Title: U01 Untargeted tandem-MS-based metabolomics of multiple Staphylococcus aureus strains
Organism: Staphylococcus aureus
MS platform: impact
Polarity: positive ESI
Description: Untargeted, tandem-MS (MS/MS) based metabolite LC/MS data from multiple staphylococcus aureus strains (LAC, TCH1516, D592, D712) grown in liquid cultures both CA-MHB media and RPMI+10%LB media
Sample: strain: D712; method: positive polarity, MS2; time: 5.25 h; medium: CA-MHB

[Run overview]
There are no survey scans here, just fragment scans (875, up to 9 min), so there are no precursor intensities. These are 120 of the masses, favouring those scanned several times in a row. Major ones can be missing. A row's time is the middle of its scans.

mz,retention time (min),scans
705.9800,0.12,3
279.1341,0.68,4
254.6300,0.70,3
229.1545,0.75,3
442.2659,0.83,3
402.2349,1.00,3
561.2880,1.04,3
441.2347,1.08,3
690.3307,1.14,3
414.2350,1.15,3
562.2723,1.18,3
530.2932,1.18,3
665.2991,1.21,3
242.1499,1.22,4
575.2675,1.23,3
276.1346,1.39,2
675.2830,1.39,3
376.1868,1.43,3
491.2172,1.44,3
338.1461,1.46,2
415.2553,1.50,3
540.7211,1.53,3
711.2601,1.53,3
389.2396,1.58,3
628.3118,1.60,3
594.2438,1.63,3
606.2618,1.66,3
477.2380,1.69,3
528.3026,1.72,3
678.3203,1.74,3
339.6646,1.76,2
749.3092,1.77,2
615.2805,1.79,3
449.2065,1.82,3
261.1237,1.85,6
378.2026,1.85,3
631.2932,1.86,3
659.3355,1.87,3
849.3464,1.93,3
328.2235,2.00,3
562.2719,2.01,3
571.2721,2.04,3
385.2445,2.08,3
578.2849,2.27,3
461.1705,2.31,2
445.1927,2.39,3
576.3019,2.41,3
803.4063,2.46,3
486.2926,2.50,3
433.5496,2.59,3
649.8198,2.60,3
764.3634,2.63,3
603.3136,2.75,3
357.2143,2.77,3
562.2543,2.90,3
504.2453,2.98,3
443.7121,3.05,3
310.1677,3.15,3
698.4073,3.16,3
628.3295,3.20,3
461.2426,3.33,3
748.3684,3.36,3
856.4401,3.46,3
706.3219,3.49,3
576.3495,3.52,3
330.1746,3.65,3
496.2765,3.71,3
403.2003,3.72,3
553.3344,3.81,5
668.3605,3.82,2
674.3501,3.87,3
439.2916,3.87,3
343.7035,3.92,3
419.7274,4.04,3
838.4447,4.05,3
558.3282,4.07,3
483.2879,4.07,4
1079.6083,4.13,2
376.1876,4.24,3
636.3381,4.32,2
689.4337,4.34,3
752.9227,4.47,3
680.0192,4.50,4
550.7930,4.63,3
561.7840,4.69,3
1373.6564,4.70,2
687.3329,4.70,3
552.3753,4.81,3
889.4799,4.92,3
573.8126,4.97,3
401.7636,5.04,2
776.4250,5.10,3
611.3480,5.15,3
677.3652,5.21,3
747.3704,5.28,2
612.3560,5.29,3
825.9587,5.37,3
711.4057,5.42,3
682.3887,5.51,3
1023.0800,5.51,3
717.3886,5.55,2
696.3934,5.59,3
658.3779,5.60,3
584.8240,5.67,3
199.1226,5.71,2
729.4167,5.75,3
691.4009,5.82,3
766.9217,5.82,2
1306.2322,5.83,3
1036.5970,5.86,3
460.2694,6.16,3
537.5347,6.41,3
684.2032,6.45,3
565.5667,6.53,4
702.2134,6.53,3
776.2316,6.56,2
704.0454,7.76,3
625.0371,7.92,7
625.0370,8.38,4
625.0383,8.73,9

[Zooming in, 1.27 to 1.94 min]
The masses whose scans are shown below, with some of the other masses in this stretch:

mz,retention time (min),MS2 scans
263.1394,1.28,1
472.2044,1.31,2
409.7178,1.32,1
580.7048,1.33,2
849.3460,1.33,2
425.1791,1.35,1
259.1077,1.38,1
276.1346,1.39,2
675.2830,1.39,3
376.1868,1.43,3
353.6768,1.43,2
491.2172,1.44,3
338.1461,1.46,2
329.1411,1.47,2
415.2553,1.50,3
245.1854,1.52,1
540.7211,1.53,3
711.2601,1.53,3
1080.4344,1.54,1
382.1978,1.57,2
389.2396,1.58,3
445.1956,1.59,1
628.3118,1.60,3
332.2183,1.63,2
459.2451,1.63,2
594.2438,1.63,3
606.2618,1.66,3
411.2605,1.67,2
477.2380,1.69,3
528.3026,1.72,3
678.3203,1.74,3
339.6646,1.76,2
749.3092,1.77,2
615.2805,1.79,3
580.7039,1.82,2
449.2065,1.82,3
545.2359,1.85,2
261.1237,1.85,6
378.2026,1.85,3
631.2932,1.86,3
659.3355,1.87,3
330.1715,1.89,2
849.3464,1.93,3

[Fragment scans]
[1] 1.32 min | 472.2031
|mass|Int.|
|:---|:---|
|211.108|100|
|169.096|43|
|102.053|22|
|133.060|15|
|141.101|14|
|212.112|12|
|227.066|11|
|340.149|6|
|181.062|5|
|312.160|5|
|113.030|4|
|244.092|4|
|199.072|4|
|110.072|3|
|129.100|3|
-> Ion formula probably C19H30N5O9+.
Fragment ions: 102.053 C4H8NO2+ | 133.060 C4H9N2O3+ | 141.101 C7H13N2O+ | 169.096 C8H13N2O2+ | 211.108 C10H15N2O3+ | 227.066 C9H11N2O5+ | 244.092 C9H14N3O5+ | 312.160 C12H26NO8+ | 340.149 C15H22N3O6+

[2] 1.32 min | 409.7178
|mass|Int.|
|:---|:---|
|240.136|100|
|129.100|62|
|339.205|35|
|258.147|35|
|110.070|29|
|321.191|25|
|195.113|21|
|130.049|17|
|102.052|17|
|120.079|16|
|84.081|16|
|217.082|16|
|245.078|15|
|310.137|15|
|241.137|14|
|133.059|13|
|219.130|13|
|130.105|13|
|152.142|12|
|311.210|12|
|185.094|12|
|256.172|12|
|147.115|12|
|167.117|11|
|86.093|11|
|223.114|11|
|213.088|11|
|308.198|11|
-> Low-mass fragments fit 130.049 C5H8NO3+, 84.081 C5H10N+. Often a marker: 84.081 (lysine or pipecolate immonium); isomers are possible.

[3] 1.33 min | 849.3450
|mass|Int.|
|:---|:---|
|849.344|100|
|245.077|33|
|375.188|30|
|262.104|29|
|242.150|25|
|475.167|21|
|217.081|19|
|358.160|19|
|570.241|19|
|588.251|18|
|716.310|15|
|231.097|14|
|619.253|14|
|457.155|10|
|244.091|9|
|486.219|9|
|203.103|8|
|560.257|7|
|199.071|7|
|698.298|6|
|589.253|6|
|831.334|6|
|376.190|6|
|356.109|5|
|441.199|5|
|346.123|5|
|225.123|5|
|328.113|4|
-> Ion formula probably C33H53N8O18+.
Fragment ions: 225.123 C11H17N2O3+ | 831.334 C33H51N8O17+ loss of H2O | 849.344 C33H53N8O18+ (precursor)

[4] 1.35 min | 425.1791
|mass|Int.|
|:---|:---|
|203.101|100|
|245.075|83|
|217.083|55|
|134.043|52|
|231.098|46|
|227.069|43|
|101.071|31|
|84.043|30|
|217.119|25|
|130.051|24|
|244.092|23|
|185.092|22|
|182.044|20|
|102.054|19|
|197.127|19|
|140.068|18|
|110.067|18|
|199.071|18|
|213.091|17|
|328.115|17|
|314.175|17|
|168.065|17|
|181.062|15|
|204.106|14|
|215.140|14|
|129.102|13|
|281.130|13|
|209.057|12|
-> Losses from the precursor: C12H20O10 to 101.071. Low-mass fragments fit 102.054 C4H8NO2+, 101.071 C4H9N2O+.

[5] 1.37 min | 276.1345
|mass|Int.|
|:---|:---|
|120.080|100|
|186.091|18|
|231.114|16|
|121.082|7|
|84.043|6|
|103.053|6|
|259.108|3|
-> Tentatively Cyclo(S-Phe-S-Gln), NC(=O)CCC1NC(=O)C(Cc2ccccc2)NC1=O or a related isomer (C14H17N3O3, [M+H]+).
Fragment ions: 84.043 C4H6NO+ | 103.053 C8H7+ | 120.080 C8H10N+ | 186.091 C12H12NO+ loss of C2H6N2O2

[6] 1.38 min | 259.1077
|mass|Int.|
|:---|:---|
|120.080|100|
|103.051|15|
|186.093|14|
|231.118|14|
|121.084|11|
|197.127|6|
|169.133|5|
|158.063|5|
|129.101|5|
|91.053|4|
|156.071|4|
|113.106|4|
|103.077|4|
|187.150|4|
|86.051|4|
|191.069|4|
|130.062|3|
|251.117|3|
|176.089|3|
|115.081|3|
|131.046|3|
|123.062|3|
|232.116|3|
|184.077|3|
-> Elutes with scan 5, and the two masses fit one molecule, C14H17N3O3, as [M+H]+ there and [M+H-NH3]+ here. The ion is then C14H15N2O3+.
Fragment ions: 91.053 C7H7+ | 120.080 C8H10N+

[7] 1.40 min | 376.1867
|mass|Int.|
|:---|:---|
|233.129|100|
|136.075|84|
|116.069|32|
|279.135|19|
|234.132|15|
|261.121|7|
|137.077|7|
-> Tentatively Pro-Tyr-Pro, O=C(NC(Cc1ccc(O)cc1)C(=O)N1CCCC1C(=O)O)C1CCCN1 or a related isomer (C19H25N3O5, [M+H]+).
Fragment ions: 116.069 C5H10NO2+ | 136.075 C8H10NO+ | 233.129 C13H17N2O2+ | 261.121 C14H17N2O3+

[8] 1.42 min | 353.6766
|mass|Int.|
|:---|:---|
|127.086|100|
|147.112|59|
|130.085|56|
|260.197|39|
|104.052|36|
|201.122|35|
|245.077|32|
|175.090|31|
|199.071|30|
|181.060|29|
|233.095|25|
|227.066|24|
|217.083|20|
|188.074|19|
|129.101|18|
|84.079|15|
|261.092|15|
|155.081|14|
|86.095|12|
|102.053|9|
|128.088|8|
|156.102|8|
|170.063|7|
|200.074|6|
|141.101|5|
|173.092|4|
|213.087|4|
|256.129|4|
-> Low-mass fragments fit 102.053 C4H8NO2+, 86.095 C5H12N+, 84.079 C5H10N+. Often a marker: 84.079 (lysine or pipecolate immonium); isomers are possible.

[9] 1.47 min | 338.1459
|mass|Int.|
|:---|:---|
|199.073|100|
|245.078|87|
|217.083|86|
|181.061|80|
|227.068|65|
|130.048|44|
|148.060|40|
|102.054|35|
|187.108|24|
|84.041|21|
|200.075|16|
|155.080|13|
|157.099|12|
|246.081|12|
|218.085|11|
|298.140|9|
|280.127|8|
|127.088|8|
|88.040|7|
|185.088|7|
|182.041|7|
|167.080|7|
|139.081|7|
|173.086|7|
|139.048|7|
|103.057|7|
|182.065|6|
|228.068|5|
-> Low-mass fragments fit 102.054 C4H8NO2+, 88.040 C3H6NO2+.

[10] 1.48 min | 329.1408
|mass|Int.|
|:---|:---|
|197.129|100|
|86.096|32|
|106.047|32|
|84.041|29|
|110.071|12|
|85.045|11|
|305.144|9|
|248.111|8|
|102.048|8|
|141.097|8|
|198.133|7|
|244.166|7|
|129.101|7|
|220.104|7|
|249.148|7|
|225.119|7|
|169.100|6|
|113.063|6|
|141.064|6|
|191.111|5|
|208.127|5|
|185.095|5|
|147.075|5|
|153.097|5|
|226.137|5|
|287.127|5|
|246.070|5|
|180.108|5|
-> Low-mass fragments fit 169.100 C13H13+, 86.096 C5H12N+. Often a marker: 86.096 (leucine or isoleucine immonium); isomers are possible.

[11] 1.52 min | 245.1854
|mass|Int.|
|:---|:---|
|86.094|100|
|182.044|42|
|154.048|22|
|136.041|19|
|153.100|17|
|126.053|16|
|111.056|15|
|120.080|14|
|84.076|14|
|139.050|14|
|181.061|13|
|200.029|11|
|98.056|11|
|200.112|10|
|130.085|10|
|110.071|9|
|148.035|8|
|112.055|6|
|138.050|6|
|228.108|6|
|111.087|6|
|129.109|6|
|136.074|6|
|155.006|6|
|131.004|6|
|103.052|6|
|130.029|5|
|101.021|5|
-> Ion formula probably C12H25N2O3+. Some main peaks are unassigned, so the spectrum may be mixed.

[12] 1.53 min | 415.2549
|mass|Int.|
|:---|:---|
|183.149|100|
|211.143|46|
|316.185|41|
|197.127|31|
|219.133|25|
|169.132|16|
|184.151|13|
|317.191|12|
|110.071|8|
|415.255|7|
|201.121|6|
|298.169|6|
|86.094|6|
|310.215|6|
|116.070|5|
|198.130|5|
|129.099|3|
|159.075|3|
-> Ion C19H35N4O6+, likely [M+H]+ of C19H34N4O6; structure open.
Fragment ions: 110.071 C5H8N3+ | 116.070 C5H10NO2+ | 169.132 C9H17N2O+ | 183.149 C10H19N2O+ | 197.127 C10H17N2O2+ | 201.121 C9H17N2O3+ | 211.143 C11H19N2O2+ | 219.133 C9H19N2O4+ | 316.185 C14H26N3O5+ loss of C5H9NO | 415.255 C19H35N4O6+ (precursor)

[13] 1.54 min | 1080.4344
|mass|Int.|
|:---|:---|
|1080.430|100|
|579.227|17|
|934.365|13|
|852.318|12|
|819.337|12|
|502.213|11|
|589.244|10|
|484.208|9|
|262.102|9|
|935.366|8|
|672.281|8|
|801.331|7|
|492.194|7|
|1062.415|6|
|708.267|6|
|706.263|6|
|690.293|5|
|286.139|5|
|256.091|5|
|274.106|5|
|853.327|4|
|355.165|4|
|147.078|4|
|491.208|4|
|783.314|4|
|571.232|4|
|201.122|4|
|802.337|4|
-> Losses from the precursor: H2O to 1062.415, C6H10O4 to 934.365.

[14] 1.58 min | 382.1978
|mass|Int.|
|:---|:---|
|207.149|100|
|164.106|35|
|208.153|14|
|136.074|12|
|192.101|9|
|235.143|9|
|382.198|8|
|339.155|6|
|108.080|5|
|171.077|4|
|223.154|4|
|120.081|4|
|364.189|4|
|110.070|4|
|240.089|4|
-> Ion formula probably C18H28N3O6+.
Fragment ions: 108.080 C7H10N+ | 136.074 C8H10NO+ | 164.106 C10H14NO+ | 192.101 C11H14NO2+ | 207.149 C12H19N2O+ | 235.143 C13H19N2O2+ | 339.155 C16H23N2O6+ loss of C2H5N | 382.198 C18H28N3O6+ (precursor)

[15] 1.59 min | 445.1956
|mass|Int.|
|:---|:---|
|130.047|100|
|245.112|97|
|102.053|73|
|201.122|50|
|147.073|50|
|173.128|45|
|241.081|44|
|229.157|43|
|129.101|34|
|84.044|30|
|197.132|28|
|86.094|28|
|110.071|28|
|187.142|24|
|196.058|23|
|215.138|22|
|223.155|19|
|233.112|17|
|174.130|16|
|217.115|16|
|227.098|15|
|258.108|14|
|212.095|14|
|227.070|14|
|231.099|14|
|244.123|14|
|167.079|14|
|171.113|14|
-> Low-mass fragments fit 102.053 C4H8NO2+, 84.044 C4H6NO+. Often a marker: 84.044 (glutamate or glutamine fragment); isomers are possible.

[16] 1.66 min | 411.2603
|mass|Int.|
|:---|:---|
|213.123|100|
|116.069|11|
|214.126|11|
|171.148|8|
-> [M+H]+ of C20H34N4O5; probably CC(C)C(N)C(=O)NC(C(=O)N1CCCC1C(=O)N1CCCC1C(=O)O)C(C)C or a near isomer.
Fragment ions: 116.069 C5H10NO2+ | 171.148 C9H19N2O+ | 213.123 C10H17N2O3+

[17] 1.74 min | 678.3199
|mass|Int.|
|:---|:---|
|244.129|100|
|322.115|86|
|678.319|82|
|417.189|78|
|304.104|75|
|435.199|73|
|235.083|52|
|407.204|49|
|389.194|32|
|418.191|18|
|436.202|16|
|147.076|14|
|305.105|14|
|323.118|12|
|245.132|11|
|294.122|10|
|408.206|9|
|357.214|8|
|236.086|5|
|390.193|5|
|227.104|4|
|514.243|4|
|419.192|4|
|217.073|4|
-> Ion formula probably C29H44N9O10+.
Fragment ions: 147.076 C5H11N2O3+ | 294.122 C17H16N3O2+ | 678.319 C29H44N9O10+ (precursor)

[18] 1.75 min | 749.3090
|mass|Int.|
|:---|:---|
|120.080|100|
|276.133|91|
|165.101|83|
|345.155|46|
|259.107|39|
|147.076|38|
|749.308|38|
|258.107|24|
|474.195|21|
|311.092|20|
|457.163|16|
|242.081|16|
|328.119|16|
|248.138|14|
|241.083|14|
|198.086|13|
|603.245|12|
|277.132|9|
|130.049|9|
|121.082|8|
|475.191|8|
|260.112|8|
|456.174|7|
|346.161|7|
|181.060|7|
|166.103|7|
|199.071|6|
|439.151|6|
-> Ion formula probably C32H45N8O13+.
Chance of each structure for C32H44N8O13 [M+H]+: C=C(NC(=O)C(CCC(N)=O)NC(=O)C(N)Cc1ccccc1)C(=O)NC(CCC(=O)O)C(=O)NC(CCC(=O)O)C(=O)NC(CCC(N)=O)C(=O)O (in silico) 0.12 | something else 0.88
Fragment ions: 120.080 C8H10N+ | 130.049 C5H8NO3+ | 147.076 C5H11N2O3+ | 165.101 C9H13N2O+ | 181.060 C8H9N2O3+ | 198.086 C8H12N3O3+ | 248.138 C13H18N3O2+ | 276.133 C14H18N3O3+ | 456.174 C23H26N3O7+ | 749.308 C32H45N8O13+ (precursor)

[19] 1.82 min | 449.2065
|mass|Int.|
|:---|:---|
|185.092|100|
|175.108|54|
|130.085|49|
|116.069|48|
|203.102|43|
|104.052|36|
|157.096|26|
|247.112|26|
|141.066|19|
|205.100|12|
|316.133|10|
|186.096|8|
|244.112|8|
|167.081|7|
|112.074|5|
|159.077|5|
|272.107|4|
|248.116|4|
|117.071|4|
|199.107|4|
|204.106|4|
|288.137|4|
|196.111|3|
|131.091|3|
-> Tentatively CSCCC(NC(=O)C(NC(=O)C(N)C(C)O)C(C)O)C(=O)N1CCCC1C(=O)O or a related isomer (C18H32N4O7S, [M+H]+).
Fragment ions: 104.052 C4H10NS+ | 112.074 C6H10NO+ | 116.069 C5H10NO2+ | 130.085 C6H12NO2+ | 157.096 C7H13N2O2+ | 159.077 C6H11N2O3+ | 167.081 C8H11N2O2+ | 175.108 C7H15N2O3+ | 185.092 C8H13N2O3+ | 203.102 C8H15N2O4+ | 247.112 C15H19OS+

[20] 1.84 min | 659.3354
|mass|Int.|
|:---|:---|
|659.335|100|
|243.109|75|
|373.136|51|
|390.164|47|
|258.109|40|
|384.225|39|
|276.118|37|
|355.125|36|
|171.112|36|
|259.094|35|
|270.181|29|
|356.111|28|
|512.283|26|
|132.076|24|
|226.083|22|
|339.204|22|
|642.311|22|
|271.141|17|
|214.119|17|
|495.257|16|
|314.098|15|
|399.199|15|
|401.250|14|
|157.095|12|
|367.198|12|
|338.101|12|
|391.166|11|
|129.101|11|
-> Ion C27H47N8O11+, likely [M+H]+ of C27H46N8O11; structure open.
Chance of each structure for C27H46N8O11 [M+H]+: CCC(C)C(N)C(=O)NCC(=O)NC(C(=O)NC(CC(N)=O)C(=O)NC(CCC(N)=O)C(=O)NC(CCC(=O)O)C(=O)O)C(C)C (in silico) 0.16 | something else 0.84
Fragment ions: 129.101 C6H13N2O+ | 132.076 C4H10N3O2+ | 157.095 C7H13N2O2+ | 171.112 C8H15N2O2+ | 367.198 C17H27N4O5+ | 384.225 C22H30N3O3+ | 390.164 C19H24N3O6+ | 659.335 C27H47N8O11+ (precursor)

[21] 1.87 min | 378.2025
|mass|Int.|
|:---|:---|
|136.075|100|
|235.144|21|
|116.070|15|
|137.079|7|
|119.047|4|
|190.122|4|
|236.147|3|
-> [M+H]+ of C19H27N3O5; probably Tyr-Val-Pro, CC(C)C(NC(=O)C(N)Cc1ccc(O)cc1)C(=O)N1CCCC1C(=O)O or a near isomer.
Fragment ions: 116.070 C5H10NO2+ | 119.047 C8H7O+ | 136.075 C8H10NO+ | 190.122 C12H16NO+ | 235.144 C13H19N2O2+

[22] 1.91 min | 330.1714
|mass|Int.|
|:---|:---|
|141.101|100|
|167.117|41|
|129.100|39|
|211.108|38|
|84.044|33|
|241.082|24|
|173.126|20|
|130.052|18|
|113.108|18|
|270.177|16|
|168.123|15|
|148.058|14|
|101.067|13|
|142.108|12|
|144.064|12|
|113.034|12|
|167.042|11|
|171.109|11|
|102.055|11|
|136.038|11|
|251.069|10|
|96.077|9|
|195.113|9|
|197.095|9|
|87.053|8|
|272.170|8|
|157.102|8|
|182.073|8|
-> Low-mass fragments fit 144.064 C6H10NO3+, 113.108 C6H13N2+, 102.055 C4H8NO2+.

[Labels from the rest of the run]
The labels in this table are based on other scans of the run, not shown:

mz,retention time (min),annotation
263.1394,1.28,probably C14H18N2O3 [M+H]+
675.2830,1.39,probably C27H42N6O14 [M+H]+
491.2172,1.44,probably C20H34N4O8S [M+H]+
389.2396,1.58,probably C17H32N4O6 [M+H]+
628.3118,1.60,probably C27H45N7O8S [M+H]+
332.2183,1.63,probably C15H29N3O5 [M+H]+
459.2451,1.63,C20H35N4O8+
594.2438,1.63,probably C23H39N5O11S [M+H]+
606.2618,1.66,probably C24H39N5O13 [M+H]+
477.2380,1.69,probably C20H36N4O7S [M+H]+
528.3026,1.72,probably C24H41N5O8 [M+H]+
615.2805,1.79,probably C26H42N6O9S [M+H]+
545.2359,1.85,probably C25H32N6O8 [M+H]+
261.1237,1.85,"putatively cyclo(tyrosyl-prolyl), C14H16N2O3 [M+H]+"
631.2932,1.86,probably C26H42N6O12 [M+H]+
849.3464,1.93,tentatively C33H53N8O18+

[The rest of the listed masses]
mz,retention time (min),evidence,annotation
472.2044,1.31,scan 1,tentatively C19H30N5O9+
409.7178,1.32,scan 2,unknown
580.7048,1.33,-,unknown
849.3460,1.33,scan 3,tentatively C33H53N8O18+
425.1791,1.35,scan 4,unknown
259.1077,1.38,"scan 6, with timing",probably [M+H-NH3]+ of the molecule that gives 276.1346 (tentatively Cyclo(S-Phe-S-Gln) or an isomer)
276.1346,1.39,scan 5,"tentatively Cyclo(S-Phe-S-Gln) or an isomer, C14H17N3O3 [M+H]+"
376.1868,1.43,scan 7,"tentatively Pro-Tyr-Pro or an isomer, C19H25N3O5 [M+H]+"
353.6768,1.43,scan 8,unknown
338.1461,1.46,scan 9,unknown
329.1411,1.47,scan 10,unknown
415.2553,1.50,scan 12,probably C19H34N4O6 [M+H]+
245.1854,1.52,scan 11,tentatively C12H25N2O3+ (the spectrum may be mixed)
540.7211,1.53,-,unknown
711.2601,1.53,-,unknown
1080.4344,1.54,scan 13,unknown
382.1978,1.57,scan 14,tentatively C18H28N3O6+
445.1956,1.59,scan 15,unknown
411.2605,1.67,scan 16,"likely CC(C)C(N)C(=O)NC(C(=O)N1CCCC1C(=O)N1CCCC1C(=O)O)C(C)C or an isomer, C20H34N4O5 [M+H]+"
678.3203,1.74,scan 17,tentatively C29H44N9O10+
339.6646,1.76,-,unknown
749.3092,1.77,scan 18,tentatively C32H45N8O13+
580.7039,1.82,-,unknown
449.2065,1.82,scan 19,"tentatively CSCCC(NC(=O)C(NC(=O)C(N)C(C)O)C(C)O)C(=O)N1CCCC1C(=O)O or an isomer, C18H32N4O7S [M+H]+"
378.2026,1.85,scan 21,"likely Tyr-Val-Pro or an isomer, C19H27N3O5 [M+H]+"
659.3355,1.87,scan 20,probably C27H46N8O11 [M+H]+
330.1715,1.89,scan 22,unknown

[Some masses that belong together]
- At 1.39 min, 2 masses probably come from one molecule, tentatively Cyclo(S-Phe-S-Gln) or an isomer (C14H17N3O3): 276.1346 [M+H]+ and 259.1077 [M+H-NH3]+.